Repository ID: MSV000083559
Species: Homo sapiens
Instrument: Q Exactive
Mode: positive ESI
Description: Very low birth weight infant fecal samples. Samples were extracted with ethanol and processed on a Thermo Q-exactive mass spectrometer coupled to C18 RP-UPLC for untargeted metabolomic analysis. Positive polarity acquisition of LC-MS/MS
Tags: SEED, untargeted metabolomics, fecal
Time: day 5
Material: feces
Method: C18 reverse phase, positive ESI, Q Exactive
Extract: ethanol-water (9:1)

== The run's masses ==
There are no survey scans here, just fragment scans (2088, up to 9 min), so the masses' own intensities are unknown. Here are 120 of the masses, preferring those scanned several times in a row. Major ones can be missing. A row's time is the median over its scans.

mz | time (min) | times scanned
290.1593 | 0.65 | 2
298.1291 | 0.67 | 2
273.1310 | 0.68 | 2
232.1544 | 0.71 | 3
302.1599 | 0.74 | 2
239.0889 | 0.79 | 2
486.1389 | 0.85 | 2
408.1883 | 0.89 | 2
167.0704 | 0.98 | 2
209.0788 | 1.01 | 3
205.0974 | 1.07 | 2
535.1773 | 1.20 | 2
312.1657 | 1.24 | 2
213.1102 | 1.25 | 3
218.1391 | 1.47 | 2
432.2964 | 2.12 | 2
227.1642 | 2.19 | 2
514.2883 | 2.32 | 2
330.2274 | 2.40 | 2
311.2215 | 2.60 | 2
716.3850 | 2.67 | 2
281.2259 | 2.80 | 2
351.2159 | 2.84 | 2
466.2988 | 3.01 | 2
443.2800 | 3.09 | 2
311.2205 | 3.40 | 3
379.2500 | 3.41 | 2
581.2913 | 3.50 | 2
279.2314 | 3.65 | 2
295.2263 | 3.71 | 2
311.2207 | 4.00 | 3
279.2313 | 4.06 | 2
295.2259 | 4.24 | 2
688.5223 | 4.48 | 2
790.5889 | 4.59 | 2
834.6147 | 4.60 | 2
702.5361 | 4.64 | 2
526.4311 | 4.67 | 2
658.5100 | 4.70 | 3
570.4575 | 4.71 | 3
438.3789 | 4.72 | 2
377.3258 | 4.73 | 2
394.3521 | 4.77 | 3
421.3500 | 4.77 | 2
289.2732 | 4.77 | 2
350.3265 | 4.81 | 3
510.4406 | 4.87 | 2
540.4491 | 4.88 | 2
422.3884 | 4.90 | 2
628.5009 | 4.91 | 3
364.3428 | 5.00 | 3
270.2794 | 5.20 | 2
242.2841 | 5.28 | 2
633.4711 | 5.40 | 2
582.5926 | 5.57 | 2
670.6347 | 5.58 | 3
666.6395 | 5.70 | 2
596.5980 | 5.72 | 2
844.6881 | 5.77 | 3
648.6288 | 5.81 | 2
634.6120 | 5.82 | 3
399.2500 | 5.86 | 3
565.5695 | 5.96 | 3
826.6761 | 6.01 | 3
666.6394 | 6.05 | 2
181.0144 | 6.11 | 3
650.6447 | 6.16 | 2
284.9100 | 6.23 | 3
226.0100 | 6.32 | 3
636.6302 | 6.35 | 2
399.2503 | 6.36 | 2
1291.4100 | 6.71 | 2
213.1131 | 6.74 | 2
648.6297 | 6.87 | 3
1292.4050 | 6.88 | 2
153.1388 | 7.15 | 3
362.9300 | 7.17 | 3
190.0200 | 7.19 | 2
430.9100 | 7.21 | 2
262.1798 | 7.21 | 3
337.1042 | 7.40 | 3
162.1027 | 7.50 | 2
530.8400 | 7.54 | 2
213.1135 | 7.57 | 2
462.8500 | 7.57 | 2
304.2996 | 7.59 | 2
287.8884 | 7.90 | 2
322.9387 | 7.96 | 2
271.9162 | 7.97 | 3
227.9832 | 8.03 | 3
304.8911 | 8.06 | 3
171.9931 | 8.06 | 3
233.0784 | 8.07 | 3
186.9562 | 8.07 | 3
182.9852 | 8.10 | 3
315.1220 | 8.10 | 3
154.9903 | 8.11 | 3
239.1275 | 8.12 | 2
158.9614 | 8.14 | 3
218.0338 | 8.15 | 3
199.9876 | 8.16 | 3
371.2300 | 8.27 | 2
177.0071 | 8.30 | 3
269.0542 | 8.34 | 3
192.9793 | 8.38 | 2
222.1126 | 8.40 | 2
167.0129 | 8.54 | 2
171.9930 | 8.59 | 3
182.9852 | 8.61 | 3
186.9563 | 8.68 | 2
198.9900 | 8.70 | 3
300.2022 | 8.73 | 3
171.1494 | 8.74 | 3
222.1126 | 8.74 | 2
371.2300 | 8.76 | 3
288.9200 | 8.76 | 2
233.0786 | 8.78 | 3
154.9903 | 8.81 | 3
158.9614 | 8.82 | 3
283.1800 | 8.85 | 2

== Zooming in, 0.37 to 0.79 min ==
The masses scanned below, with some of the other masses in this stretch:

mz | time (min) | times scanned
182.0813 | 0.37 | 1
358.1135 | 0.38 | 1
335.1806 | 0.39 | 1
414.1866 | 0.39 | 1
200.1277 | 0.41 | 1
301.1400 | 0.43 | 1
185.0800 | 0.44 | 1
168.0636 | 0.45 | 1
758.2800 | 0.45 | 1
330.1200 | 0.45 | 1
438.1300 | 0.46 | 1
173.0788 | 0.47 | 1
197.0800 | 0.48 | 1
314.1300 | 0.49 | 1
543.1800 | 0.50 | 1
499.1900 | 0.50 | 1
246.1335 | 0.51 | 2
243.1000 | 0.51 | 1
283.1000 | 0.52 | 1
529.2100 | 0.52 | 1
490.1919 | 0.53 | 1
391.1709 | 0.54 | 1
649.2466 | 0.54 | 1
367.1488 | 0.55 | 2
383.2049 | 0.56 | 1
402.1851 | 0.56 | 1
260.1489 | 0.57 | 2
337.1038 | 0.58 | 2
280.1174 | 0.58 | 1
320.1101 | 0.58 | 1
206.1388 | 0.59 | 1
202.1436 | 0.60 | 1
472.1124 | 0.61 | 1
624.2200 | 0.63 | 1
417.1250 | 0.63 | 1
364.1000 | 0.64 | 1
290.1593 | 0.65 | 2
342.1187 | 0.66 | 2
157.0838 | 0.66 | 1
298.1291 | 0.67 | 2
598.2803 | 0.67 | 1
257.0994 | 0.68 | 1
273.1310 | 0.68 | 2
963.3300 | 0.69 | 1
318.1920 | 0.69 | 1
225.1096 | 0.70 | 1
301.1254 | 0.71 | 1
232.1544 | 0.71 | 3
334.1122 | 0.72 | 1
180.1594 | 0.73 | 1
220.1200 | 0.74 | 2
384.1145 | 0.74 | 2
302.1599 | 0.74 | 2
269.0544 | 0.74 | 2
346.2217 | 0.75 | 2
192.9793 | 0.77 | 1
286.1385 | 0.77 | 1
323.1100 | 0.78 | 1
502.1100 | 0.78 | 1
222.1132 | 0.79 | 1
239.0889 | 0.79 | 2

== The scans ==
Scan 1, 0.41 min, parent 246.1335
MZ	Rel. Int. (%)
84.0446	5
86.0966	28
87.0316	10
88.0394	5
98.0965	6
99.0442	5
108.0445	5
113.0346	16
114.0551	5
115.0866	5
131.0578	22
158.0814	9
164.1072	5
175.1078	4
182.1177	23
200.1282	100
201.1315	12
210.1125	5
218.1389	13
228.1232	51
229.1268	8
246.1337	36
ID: The ion is C11H20NO5+. Estimated probability 1.00. Class: Carboxylic acids and derivatives.
Peaks: 84.0446 = C4H6NO+ loss of C7H14O4 | 86.0966 = C5H12N+ loss of C6H8O5 | 88.0394 = C3H6NO2+ loss of C8H14O3 | 98.0965 = C6H12N+ loss of C5H8O5 | 99.0442 = C5H7O2+ loss of C6H13NO3 | 108.0445 = C6H6NO+ | 114.0551 = C5H8NO2+ loss of C6H12O3 | 158.0814 = C7H12NO3+ loss of C4H8O2 | 164.1072 = C10H14NO+ | 182.1177 = C10H16NO2+ loss of CH2O2 + H2O | 200.1282 = C10H18NO3+ loss of CH2O2 | 210.1125 = C11H16NO3+ loss of 2 H2O | 218.1389 = C10H20NO4+ loss of CO | 228.1232 = C11H18NO4+ loss of H2O | 246.1337 = C11H20NO5+ precursor

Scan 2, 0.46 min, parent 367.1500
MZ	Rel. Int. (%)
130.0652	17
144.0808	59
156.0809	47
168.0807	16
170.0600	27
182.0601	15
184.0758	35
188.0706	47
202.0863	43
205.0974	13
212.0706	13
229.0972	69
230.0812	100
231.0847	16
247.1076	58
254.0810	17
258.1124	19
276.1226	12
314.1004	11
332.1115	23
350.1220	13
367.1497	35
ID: Mass differences fit NH3 to 350.1220, H2O + NH3 to 332.1115, C6H10O5 to 205.0974. Ranked ion formulas (unconfirmed): C17H23N2O7+, score 0.81. If right, neutral C17H22N2O7, [M+H]+. Under C17H23N2O7+: peaks explained: 350.1220 C17H20NO7+, 332.1115 C17H18NO6+, 314.1004 C17H16NO5+, 276.1226 C15H18NO4+, 258.1124 C15H16NO3+, 254.0810 C15H12NO3+, 247.1076 C13H15N2O3+, 230.0812 C13H12NO3+, 229.0972 C13H13N2O2+, 205.0974 C11H13N2O2+, 202.0863 C12H12NO2+, 188.0706 C11H10NO2+, 184.0758 C12H10NO+, 182.0601 C12H8NO+, 170.0600 C11H8NO+, 168.0807 C12H10N+, 156.0809 C11H10N+, 144.0808 C10H10N+, 130.0652 C9H8N+. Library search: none.

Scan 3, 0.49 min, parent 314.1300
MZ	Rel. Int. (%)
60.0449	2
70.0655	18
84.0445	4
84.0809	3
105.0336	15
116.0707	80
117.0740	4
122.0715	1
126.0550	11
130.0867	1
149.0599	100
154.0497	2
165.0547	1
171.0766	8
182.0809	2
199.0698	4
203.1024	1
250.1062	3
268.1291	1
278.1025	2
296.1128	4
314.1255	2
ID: Fragments with one fitting formula: 116.0707 C5H10NO2+, 70.0655 C4H8N+. Commonly read as 70.0655 (proline immonium), though other structures fit. Formula: undetermined. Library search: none.

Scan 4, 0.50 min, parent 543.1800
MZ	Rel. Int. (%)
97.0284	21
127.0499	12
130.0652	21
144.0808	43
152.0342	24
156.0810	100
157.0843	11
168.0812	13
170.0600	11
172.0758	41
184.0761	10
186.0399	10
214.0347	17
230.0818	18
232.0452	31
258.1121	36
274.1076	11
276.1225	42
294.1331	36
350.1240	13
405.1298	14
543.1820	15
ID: Fragments with one fitting formula: 156.0810 C11H10N+, 144.0808 C10H10N+, 130.0652 C9H8N+. Commonly read as 130.0652 (indole methylene), though other structures fit. Ranked ion formulas (unconfirmed): C21H32N2NaO13+, score 0.10; C27H31N2O8S+, score 0.09. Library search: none.

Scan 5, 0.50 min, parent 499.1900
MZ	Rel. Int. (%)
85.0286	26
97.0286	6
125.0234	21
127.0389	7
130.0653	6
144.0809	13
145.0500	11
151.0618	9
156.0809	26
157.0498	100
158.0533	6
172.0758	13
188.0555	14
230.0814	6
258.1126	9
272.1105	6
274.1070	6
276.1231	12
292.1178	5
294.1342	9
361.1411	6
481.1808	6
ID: Fragments with one fitting formula: 156.0809 C11H10N+, 144.0809 C10H10N+, 130.0653 C9H8N+, 85.0286 C4H5O2+. Ranked ion formulas (unconfirmed): C26H31N2O6S+, score 0.24; C22H31N2O11+, score 0.14. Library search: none.

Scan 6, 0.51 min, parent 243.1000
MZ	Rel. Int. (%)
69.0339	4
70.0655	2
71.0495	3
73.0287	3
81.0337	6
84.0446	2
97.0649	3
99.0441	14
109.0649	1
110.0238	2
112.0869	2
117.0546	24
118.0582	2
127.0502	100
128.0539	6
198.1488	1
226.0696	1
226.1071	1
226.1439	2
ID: Tentatively Thymidine, Cc1cn(C2CC(O)C(CO)O2)c(=O)[nH]c1=O (C10H14N2O5, [M+H]+). Estimated probability 0.65. Class: Pyrimidine nucleosides.
Possible structures for C10H14N2O5 [M+H]+ (probability): Thymidine, Cc1cn(C2CC(O)C(CO)O2)c(=O)[nH]c1=O 65% | other 35%
Peaks: 69.0339 = C4H5O+ loss of C6H10N2O4 | 81.0337 = C5H5O+ loss of C5H10N2O4 | 99.0441 = C5H7O2+ loss of C5H8N2O3 | 117.0546 = C5H9O3+ loss of C5H6N2O2 | 127.0502 = C5H7N2O2+ loss of C5H8O3

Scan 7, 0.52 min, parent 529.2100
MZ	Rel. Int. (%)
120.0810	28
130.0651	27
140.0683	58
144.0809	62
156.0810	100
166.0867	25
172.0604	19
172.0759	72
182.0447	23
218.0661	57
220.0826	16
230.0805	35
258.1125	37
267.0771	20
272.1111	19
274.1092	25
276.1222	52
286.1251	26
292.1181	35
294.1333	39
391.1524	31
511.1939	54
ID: Fragments with one fitting formula: 156.0810 C11H10N+, 144.0809 C10H10N+, 130.0651 C9H8N+, 120.0810 C8H10N+. Commonly read as 130.0651 (indole methylene), 120.0810 (phenylalanine immonium), though other structures fit. Formula: undetermined. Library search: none.

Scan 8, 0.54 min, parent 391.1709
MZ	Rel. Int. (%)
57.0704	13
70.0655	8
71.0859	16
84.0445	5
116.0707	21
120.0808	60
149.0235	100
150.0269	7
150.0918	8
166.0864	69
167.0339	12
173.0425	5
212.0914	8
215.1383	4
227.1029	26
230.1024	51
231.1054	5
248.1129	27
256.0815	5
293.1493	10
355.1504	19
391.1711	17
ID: Ion formula probably C16H27N2O9+. This ion alone may not settle the call. Estimated probability 0.63.
Peaks: 57.0704 = C4H9+ | 70.0655 = C4H8N+ | 71.0859 = C5H11+ | 84.0445 = C4H6NO+ | 116.0707 = C5H10NO2+ | 120.0808 = C8H10N+ | 149.0235 = C8H5O3+ | 150.0918 = C9H12NO+ | 166.0864 = C9H12NO2+ | 167.0339 = C8H7O4+ | 212.0914 = C10H14NO4+ loss of C6H13NO5 | 215.1383 = C10H19N2O3+ loss of C6H8O6 | 227.1029 = C10H15N2O4+ loss of C6H12O5 | 230.1024 = C10H16NO5+ loss of C6H11NO4 | 248.1129 = C10H18NO6+ loss of C6H9NO3 | 256.0815 = C11H14NO6+ loss of C5H13NO3 | 293.1493 = C15H21N2O4+ | 355.1504 = C16H23N2O7+ loss of 2 H2O | 391.1711 = C16H27N2O9+ precursor

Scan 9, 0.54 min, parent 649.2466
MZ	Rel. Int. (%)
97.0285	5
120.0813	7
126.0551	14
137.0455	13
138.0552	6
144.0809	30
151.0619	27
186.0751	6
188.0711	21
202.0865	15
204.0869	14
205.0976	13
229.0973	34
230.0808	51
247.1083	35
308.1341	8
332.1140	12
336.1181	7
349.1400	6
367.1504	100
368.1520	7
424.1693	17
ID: Fragments with one fitting formula: 144.0809 C10H10N+, 120.0813 C8H10N+. Formula: undetermined. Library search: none.

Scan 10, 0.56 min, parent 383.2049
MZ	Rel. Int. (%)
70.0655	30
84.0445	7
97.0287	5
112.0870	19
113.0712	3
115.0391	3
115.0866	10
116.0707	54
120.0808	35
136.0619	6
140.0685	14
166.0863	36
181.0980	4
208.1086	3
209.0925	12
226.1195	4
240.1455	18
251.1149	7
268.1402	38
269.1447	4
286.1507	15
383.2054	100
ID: Likely formula C16H26N6O5 ([M+H]+, ion C16H27N6O5+). Estimated probability 0.75.
Possible structures for C16H26N6O5 [M+H]+ (probability): N=C(N)NCCCC(NC(=O)C1CCC(=O)N1)C(=O)N1CCCC1C(=O)O (in silico) 15% | other 85%
Peaks: 70.0655 = C4H8N+ | 84.0445 = C4H6NO+ | 97.0287 = C5H5O2+ | 112.0870 = C5H10N3+ | 113.0712 = C5H9N2O+ | 115.0391 = C5H7O3+ | 115.0866 = C5H11N2O+ | 116.0707 = C5H10NO2+ | 120.0808 = C8H10N+ | 136.0619 = C5H6N5+ | 166.0863 = C9H12NO2+ | 181.0980 = C9H13N2O2+ | 208.1086 = C10H14N3O2+ loss of C6H13N3O3 | 209.0925 = C10H13N2O3+ loss of C6H14N4O2 | 226.1195 = C10H16N3O3+ loss of C6H11N3O2 | 240.1455 = C10H18N5O2+ loss of C6H9NO3 | 251.1149 = C11H15N4O3+ loss of C5H12N2O2 | 268.1402 = C11H18N5O3+ loss of C5H9NO2 | 286.1507 = C11H20N5O4+ loss of C5H7NO | 383.2054 = C16H27N6O5+ precursor

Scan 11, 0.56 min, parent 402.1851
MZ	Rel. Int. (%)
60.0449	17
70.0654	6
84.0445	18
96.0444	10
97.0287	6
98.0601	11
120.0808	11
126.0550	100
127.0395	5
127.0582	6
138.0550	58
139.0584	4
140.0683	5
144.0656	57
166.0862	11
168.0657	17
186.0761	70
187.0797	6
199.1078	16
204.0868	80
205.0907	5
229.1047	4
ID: Likely formula C17H27N3O8 ([M+H]+, ion C17H28N3O8+). Estimated probability 0.82. Class: Organooxygen compounds.
Peaks: 60.0449 = C2H6NO+ | 70.0654 = C4H8N+ | 84.0445 = C4H6NO+ | 96.0444 = C5H6NO+ | 97.0287 = C5H5O2+ | 98.0601 = C5H8NO+ | 120.0808 = C8H10N+ | 126.0550 = C6H8NO2+ | 127.0395 = C6H7O3+ | 138.0550 = C7H8NO2+ | 144.0656 = C6H10NO3+ | 166.0862 = C9H12NO2+ | 168.0657 = C8H10NO3+ | 186.0761 = C8H12NO4+ | 199.1078 = C9H15N2O3+ | 204.0868 = C8H14NO5+ loss of C9H14N2O3 | 229.1047 = C6H17N2O7+ loss of C11H11NO

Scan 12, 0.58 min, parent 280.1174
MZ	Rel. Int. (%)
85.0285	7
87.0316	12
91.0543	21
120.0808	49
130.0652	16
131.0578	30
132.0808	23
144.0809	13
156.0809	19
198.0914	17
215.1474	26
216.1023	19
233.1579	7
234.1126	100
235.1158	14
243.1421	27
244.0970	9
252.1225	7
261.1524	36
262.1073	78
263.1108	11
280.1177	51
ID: The ion is C14H18NO5+. Estimated probability 0.99. Class: Carboxylic acids and derivatives.
Peaks: 85.0285 = C4H5O2+ loss of C10H13NO3 | 91.0543 = C7H7+ loss of C7H11NO5 | 120.0808 = C8H10N+ loss of C6H8O5 | 130.0652 = C9H8N+ loss of C5H10O5 | 132.0808 = C9H10N+ loss of C5H8O5 | 144.0809 = C10H10N+ loss of C4H8O5 | 156.0809 = C11H10N+ loss of C3H8O5 | 198.0914 = C13H12NO+ | 216.1023 = C13H14NO2+ loss of CH2O2 + H2O | 234.1126 = C13H16NO3+ loss of CH2O2 | 244.0970 = C14H14NO3+ loss of 2 H2O | 252.1225 = C13H18NO4+ loss of CO | 262.1073 = C14H16NO4+ loss of H2O | 280.1177 = C14H18NO5+ precursor

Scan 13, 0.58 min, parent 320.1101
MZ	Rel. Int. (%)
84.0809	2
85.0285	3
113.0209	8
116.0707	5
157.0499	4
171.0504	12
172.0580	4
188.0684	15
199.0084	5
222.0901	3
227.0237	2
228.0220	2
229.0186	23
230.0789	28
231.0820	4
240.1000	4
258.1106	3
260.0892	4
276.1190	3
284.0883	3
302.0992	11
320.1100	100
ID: Tentatively O=C(O)C(Cc1ccccc1)NCC(=O)C(O)C(O)CO (C14H19NO6, [M+Na]+). Estimated probability 0.64. Class: Carboxylic acids and derivatives.
Possible structures for C14H19NO6 [M+Na]+ (probability): O=C(O)C(Cc1ccccc1)NCC(=O)C(O)C(O)CO 64% | O=C(O)C(Cc1ccccc1)NC1OC(CO)C(O)C1O 3% | O=C(O)C(Cc1ccccc1)NCC1(O)OCC(O)C1O 3% | other 30%
Peaks: 84.0809 = C5H10N+ | 85.0285 = C4H5O2+ | 113.0209 = C3H6NaO3+ | 116.0707 = C5H10NO2+ | 157.0499 = C7H9O4+ loss of C7H10NNaO2 | 172.0580 = C5H11NNaO4+ loss of C9H8O2 | 188.0684 = C9H11NNaO2+ loss of C5H8O4 | 230.0789 = C11H13NNaO3+ loss of C3H6O3 | 240.1000 = C13H15NNaO2+ loss of CH4O4 | 258.1106 = C13H17NNaO3+ loss of CH2O3 | 260.0892 = C12H15NNaO4+ loss of C2H4O2 | 276.1190 = C13H19NNaO4+ loss of CO2 | 302.0992 = C14H17NNaO5+ loss of H2O | 320.1100 = C14H19NNaO6+ precursor

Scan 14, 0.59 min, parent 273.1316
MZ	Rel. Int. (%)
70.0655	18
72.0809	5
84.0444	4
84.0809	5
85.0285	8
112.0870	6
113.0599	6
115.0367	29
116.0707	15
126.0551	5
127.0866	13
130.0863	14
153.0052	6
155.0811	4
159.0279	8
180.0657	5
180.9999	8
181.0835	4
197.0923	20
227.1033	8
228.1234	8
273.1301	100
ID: Fragments with one fitting formula: 116.0707 C5H10NO2+, 85.0285 C4H5O2+, 84.0809 C5H10N+, 84.0444 C4H6NO+, 72.0809 C4H10N+, 70.0655 C4H8N+. Commonly read as 84.0809 (lysine or pipecolate immonium), 70.0655 (proline immonium), though other structures fit. Formula: undetermined. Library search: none.

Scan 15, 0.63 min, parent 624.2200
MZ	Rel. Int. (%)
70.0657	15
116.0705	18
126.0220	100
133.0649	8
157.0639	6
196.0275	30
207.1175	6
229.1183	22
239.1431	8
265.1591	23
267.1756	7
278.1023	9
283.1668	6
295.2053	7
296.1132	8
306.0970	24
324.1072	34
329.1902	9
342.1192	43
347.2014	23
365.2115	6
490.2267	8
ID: Fragments with one fitting formula: 116.0705 C5H10NO2+, 70.0657 C4H8N+. Formula: undetermined. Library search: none.

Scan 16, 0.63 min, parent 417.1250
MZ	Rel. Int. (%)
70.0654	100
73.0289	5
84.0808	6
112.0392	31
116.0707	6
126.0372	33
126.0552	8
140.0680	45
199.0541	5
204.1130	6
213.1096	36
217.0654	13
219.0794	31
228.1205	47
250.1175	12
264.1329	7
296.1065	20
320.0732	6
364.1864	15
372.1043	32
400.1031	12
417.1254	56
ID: Ion formula probably C16H25N4O5S2+. A better scan would help confirm this. Estimated probability 0.73.
Peaks: 70.0654 = C4H8N+ | 73.0289 = C3H5O2+ | 84.0808 = C5H10N+ | 112.0392 = C5H6NO2+ | 116.0707 = C5H10NO2+ | 126.0372 = C6H8NS+ | 126.0552 = C6H8NO2+ | 204.1130 = C11H14N3O+ | 250.1175 = C12H16N3O3+ loss of C4H9NO2S2 | 264.1329 = C13H18N3O3+ loss of C3H7NO2S2 | 296.1065 = C13H18N3O3S+ loss of C3H7NO2S | 320.0732 = C11H18N3O4S2+ loss of C5H7NO | 372.1043 = C15H22N3O4S2+ loss of CH3NO | 417.1254 = C16H25N4O5S2+ precursor

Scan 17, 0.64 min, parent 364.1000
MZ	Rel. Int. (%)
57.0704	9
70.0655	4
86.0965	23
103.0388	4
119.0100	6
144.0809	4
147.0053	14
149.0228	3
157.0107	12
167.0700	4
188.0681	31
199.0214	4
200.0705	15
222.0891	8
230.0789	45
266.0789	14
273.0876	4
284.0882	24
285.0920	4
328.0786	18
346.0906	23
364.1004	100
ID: Likely formula C15H19NO8 ([M+Na]+, ion C15H19NNaO8+). Estimated probability 0.82. Class: Carboxylic acids and derivatives. This ion alone may not settle the call.
Peaks: 57.0704 = C4H9+ | 70.0655 = C4H8N+ | 86.0965 = C5H12N+ | 103.0388 = C4H7O3+ | 119.0100 = C5H4NaO2+ | 144.0809 = C10H10N+ | 147.0053 = C6H4NaO3+ | 149.0228 = C8H5O3+ | 157.0107 = C4H6NaO5+ | 167.0700 = C9H11O3+ loss of C6H8NNaO5 | 188.0681 = C9H11NNaO2+ loss of C6H8O6 | 199.0214 = C6H8NaO6+ loss of C9H11NO2 | 200.0705 = C12H10NO2+ | 222.0891 = C13H13NNaO+ loss of C2H6O7 | 230.0789 = C11H13NNaO3+ loss of C4H6O5 | 284.0882 = C14H15NNaO4+ loss of CH4O4 | 346.0906 = C15H17NNaO7+ loss of H2O | 364.1004 = C15H19NNaO8+ precursor

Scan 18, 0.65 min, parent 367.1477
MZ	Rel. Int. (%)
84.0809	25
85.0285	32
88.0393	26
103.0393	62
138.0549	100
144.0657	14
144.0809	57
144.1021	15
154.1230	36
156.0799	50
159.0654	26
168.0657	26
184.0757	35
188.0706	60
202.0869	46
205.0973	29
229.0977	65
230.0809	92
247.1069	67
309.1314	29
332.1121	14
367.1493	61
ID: Mass differences fit H2O + NH3 to 332.1121. Fragments with one fitting formula: 144.0809 C10H10N+, 144.0657 C6H10NO3+, 103.0393 C4H7O3+, 88.0393 C3H6NO2+, 85.0285 C4H5O2+, 84.0809 C5H10N+. Commonly read as 84.0809 (lysine or pipecolate immonium), though other structures fit. Ranked ion formulas (unconfirmed): C17H23N2O7+, score 0.26. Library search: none.

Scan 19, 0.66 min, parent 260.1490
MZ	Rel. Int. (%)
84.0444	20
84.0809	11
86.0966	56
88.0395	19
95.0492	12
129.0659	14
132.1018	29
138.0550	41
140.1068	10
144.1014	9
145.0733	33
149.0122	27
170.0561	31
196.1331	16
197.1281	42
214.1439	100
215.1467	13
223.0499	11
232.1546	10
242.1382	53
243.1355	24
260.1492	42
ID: Likely formula C12H21NO5 ([M+H]+, ion C12H22NO5+). Estimated probability 0.77. Class: Carboxylic acids and derivatives.
Peaks: 84.0444 = C4H6NO+ loss of C8H16O4 | 84.0809 = C5H10N+ loss of C7H12O5 | 86.0966 = C5H12N+ loss of C7H10O5 | 88.0395 = C3H6NO2+ loss of C9H16O3 | 95.0492 = C6H7O+ loss of C6H15NO4 | 132.1018 = C6H14NO2+ loss of C6H8O3 | 138.0550 = C7H8NO2+ | 140.1068 = C8H14NO+ loss of C4H8O4 | 144.1014 = C7H14NO2+ loss of C5H8O3 | 196.1331 = C11H18NO2+ loss of CH2O2 + H2O | 214.1439 = C11H20NO3+ loss of CH2O2 | 232.1546 = C11H22NO4+ loss of CO | 242.1382 = C12H20NO4+ loss of H2O | 260.1492 = C12H22NO5+ precursor

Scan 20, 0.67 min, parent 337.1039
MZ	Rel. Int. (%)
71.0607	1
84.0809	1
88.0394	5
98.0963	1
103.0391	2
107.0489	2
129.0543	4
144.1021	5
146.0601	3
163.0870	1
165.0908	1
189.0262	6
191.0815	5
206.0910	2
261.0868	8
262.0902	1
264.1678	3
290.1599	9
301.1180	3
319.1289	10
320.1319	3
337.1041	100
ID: Fragments with one fitting formula: 103.0391 C4H7O3+, 98.0963 C6H12N+, 88.0394 C3H6NO2+, 84.0809 C5H10N+, 71.0607 C3H7N2+. Formula: undetermined. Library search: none.

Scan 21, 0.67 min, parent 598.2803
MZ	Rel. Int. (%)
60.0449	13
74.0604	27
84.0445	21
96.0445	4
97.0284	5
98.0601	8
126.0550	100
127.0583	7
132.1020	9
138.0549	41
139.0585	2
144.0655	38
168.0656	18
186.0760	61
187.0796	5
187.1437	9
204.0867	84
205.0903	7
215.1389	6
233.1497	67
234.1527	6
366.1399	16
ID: Likely formula C24H43N3O14 ([M+H]+, ion C24H44N3O14+). Estimated probability 1.00. Class: Organooxygen compounds.
Possible structures for C24H43N3O14 [M+H]+ (probability): CCC(C)C(NC(=O)C(N)C(C)OC1OC(CO)C(O)C(OC2OC(CO)C(O)C(O)C2O)C1NC(C)=O)C(=O)O (in silico) 8% | CC(=O)NC1C(OC(C)C(N)C(=O)NC(CC(C)C)C(=O)O)OC(CO)C(O)C1OC1OC(CO)C(O)C(O)C1O (in silico) 4% | other 88%
Peaks: 60.0449 = C2H6NO+ | 74.0604 = C3H8NO+ | 84.0445 = C4H6NO+ | 96.0445 = C5H6NO+ | 97.0284 = C5H5O2+ | 98.0601 = C5H8NO+ | 126.0550 = C6H8NO2+ | 132.1020 = C6H14NO2+ | 138.0549 = C7H8NO2+ | 144.0655 = C6H10NO3+ | 168.0656 = C8H10NO3+ | 186.0760 = C8H12NO4+ | 187.1437 = C9H19N2O2+ | 204.0867 = C8H14NO5+ | 215.1389 = C10H19N2O3+ | 233.1497 = C10H21N2O4+ | 366.1399 = C14H24NO10+

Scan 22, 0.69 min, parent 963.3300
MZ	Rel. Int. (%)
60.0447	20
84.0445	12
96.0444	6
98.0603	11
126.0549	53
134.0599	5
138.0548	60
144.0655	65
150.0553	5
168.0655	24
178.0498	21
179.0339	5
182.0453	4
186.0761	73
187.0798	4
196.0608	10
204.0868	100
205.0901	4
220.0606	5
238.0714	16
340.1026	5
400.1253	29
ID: Fragments with one fitting formula: 144.0655 C6H10NO3+, 84.0445 C4H6NO+, 60.0447 C2H6NO+. Formula: undetermined. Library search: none.

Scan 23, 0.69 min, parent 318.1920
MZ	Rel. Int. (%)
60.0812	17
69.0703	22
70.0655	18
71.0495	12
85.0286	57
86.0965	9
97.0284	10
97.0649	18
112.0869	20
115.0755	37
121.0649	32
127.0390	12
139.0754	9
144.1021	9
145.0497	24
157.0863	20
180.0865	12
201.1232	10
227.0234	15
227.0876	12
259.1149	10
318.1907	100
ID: CAR 8:1;O2, C15H27NO6, [M+H]+; acylcarnitine by its class-specific fragments.
Peaks: 60.0812 = C3H10N+ | 69.0703 = C5H9+ | 70.0655 = C4H8N+ | 71.0495 = C4H7O+ | 85.0286 = C4H5O2+ | 86.0965 = C5H12N+ | 97.0284 = C5H5O2+ | 97.0649 = C6H9O+ | 115.0755 = C6H11O2+ | 121.0649 = C8H9O+ | 127.0390 = C6H7O3+ loss of C9H21NO3 | 139.0754 = C8H11O2+ loss of C7H17NO4 | 144.1021 = C7H14NO2+ loss of C8H14O4 | 145.0497 = C6H9O4+ loss of C9H19NO2 | 157.0863 = C8H13O3+ loss of C7H15NO3 | 180.0865 = C6H14NO5+ loss of C9H14O | 318.1907 = C15H28NO6+ precursor

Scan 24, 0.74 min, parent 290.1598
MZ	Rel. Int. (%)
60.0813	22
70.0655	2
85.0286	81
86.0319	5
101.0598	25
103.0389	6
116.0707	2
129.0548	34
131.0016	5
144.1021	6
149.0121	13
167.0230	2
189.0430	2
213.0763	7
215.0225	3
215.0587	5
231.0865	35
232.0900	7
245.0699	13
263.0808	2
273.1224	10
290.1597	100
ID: CAR 6:1;O2, C13H23NO6, [M+H]+; acylcarnitine by its class-specific fragments.
Peaks: 60.0813 = C3H10N+ | 85.0286 = C4H5O2+ | 101.0598 = C5H9O2+ loss of C8H15NO4 | 103.0389 = C4H7O3+ loss of C9H17NO3 | 129.0548 = C6H9O3+ loss of C7H15NO3 | 144.1021 = C7H14NO2+ loss of C6H10O4 | 213.0763 = C10H13O5+ | 231.0865 = C10H15O6+ loss of C3H9N | 290.1597 = C13H24NO6+ precursor

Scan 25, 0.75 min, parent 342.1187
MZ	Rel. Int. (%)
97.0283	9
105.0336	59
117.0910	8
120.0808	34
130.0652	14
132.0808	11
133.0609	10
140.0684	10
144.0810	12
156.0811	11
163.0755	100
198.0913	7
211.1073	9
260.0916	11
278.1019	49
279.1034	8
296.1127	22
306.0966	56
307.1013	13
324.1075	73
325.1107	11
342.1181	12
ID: Comes out with scan 17, and the two masses fit one molecule, C15H19NO8, as [M+Na]+ there and [M+H]+ here. The ion is then C15H20NO8+.
Possible structures for C15H19NO8 [M+H]+ (probability): O=C(O)C(Cc1ccccc1)NC(=O)C1OC(O)C(O)C(O)C1O (in silico) 15% | O=C(O)C(Cc1ccccc1)NCC(=O)C(O)C(O)C(O)C(=O)O 5% | other 80%
Peaks: 97.0283 = C5H5O2+ | 105.0336 = C7H5O+ | 117.0910 = C6H13O2+ | 120.0808 = C8H10N+ | 130.0652 = C9H8N+ | 132.0808 = C9H10N+ | 144.0810 = C10H10N+ loss of C5H10O8 | 156.0811 = C11H10N+ loss of C4H10O8 | 163.0755 = C10H11O2+ loss of C5H9NO6 | 198.0913 = C13H12NO+ | 260.0916 = C14H14NO4+ | 278.1019 = C14H16NO5+ loss of CH2O2 + H2O | 296.1127 = C14H18NO6+ loss of CH2O2 | 306.0966 = C15H16NO6+ loss of 2 H2O | 324.1075 = C15H18NO7+ loss of H2O | 342.1181 = C15H20NO8+ precursor

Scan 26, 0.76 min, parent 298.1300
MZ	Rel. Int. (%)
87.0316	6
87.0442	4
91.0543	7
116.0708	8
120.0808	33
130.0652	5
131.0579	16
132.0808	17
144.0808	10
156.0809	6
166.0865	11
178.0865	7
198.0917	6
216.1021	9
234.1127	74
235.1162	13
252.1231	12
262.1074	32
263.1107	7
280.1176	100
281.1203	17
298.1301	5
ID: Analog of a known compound (O=CC(NC(Cc1ccccc1)C(=O)O)C(O)C(O)C(O)CO); mass difference -30.0106, -CH2O. So [M+H]+ of C14H19NO6. The link is tentative.
Peaks: 87.0442 = C4H7O2+ | 91.0543 = C7H7+ | 120.0808 = C8H10N+ loss of C6H10O6 | 130.0652 = C9H8N+ loss of C5H12O6 | 132.0808 = C9H10N+ loss of C5H10O6 | 144.0808 = C10H10N+ loss of C4H10O6 | 156.0809 = C11H10N+ | 166.0865 = C9H12NO2+ loss of C5H8O4 | 178.0865 = C10H12NO2+ loss of C4H8O4 | 198.0917 = C13H12NO+ | 216.1021 = C13H14NO2+ | 234.1127 = C13H16NO3+ loss of CH2O2 + H2O | 252.1231 = C13H18NO4+ loss of CH2O2 | 262.1074 = C14H16NO4+ loss of 2 H2O | 280.1176 = C14H18NO5+ loss of H2O | 298.1301 = C14H20NO6+ precursor

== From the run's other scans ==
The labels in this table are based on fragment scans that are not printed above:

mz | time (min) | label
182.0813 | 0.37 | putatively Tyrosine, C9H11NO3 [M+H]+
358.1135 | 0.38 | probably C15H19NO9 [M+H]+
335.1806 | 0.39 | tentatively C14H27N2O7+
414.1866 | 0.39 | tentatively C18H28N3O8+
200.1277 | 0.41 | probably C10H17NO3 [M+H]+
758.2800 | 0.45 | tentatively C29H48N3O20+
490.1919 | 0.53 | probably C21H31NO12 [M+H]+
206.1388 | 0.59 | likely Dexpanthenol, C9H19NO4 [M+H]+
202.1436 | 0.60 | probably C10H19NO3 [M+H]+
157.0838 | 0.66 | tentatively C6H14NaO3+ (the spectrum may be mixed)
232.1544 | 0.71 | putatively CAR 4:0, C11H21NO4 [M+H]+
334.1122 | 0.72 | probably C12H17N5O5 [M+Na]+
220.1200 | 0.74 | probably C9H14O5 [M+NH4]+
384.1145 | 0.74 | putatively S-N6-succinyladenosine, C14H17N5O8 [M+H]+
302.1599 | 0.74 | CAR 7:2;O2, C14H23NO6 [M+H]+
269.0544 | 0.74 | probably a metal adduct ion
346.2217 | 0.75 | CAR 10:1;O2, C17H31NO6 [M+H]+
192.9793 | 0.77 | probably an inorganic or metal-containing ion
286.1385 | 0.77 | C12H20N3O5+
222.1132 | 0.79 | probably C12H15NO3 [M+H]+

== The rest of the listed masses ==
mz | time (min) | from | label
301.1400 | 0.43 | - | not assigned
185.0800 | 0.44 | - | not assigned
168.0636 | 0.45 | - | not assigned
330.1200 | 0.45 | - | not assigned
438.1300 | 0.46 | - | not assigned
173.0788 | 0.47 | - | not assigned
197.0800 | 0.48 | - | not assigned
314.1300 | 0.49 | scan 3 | not assigned
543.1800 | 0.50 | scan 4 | not assigned
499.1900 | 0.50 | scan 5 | not assigned
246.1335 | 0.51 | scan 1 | C11H20NO5+
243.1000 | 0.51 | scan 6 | tentatively Thymidine, C10H14N2O5 [M+H]+
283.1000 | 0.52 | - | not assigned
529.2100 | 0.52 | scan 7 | not assigned
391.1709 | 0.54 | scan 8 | tentatively C16H27N2O9+
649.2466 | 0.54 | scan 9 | not assigned
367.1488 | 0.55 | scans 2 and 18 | not assigned
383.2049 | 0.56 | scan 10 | probably C16H26N6O5 [M+H]+
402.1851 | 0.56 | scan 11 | probably C17H27N3O8 [M+H]+
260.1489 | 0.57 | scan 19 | probably C12H21NO5 [M+H]+
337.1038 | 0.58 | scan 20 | not assigned
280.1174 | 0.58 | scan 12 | C14H18NO5+
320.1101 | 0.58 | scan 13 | tentatively O=C(O)C(Cc1ccccc1)NCC(=O)C(O)C(O)CO, C14H19NO6 [M+Na]+
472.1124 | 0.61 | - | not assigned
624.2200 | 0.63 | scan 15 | not assigned
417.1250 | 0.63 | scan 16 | tentatively C16H25N4O5S2+
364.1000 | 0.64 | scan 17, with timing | probably [M+Na]+ of the molecule that gives 342.1187 (C15H19NO8)
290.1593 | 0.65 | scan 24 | CAR 6:1;O2, C13H23NO6 [M+H]+
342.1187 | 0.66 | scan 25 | probably C15H19NO8 [M+H]+
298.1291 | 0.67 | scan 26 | probably C14H19NO6 [M+H]+
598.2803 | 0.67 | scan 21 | probably C24H43N3O14 [M+H]+
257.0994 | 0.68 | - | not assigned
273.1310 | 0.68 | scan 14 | not assigned
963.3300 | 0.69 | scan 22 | not assigned
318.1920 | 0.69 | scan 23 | CAR 8:1;O2, C15H27NO6 [M+H]+
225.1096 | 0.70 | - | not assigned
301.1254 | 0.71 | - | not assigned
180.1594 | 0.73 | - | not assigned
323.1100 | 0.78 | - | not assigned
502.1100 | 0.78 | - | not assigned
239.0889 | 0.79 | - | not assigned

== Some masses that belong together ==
- At 0.66 min, 2 masses probably come from one molecule, C15H19NO8: 342.1187 [M+H]+ and 364.1000 [M+Na]+.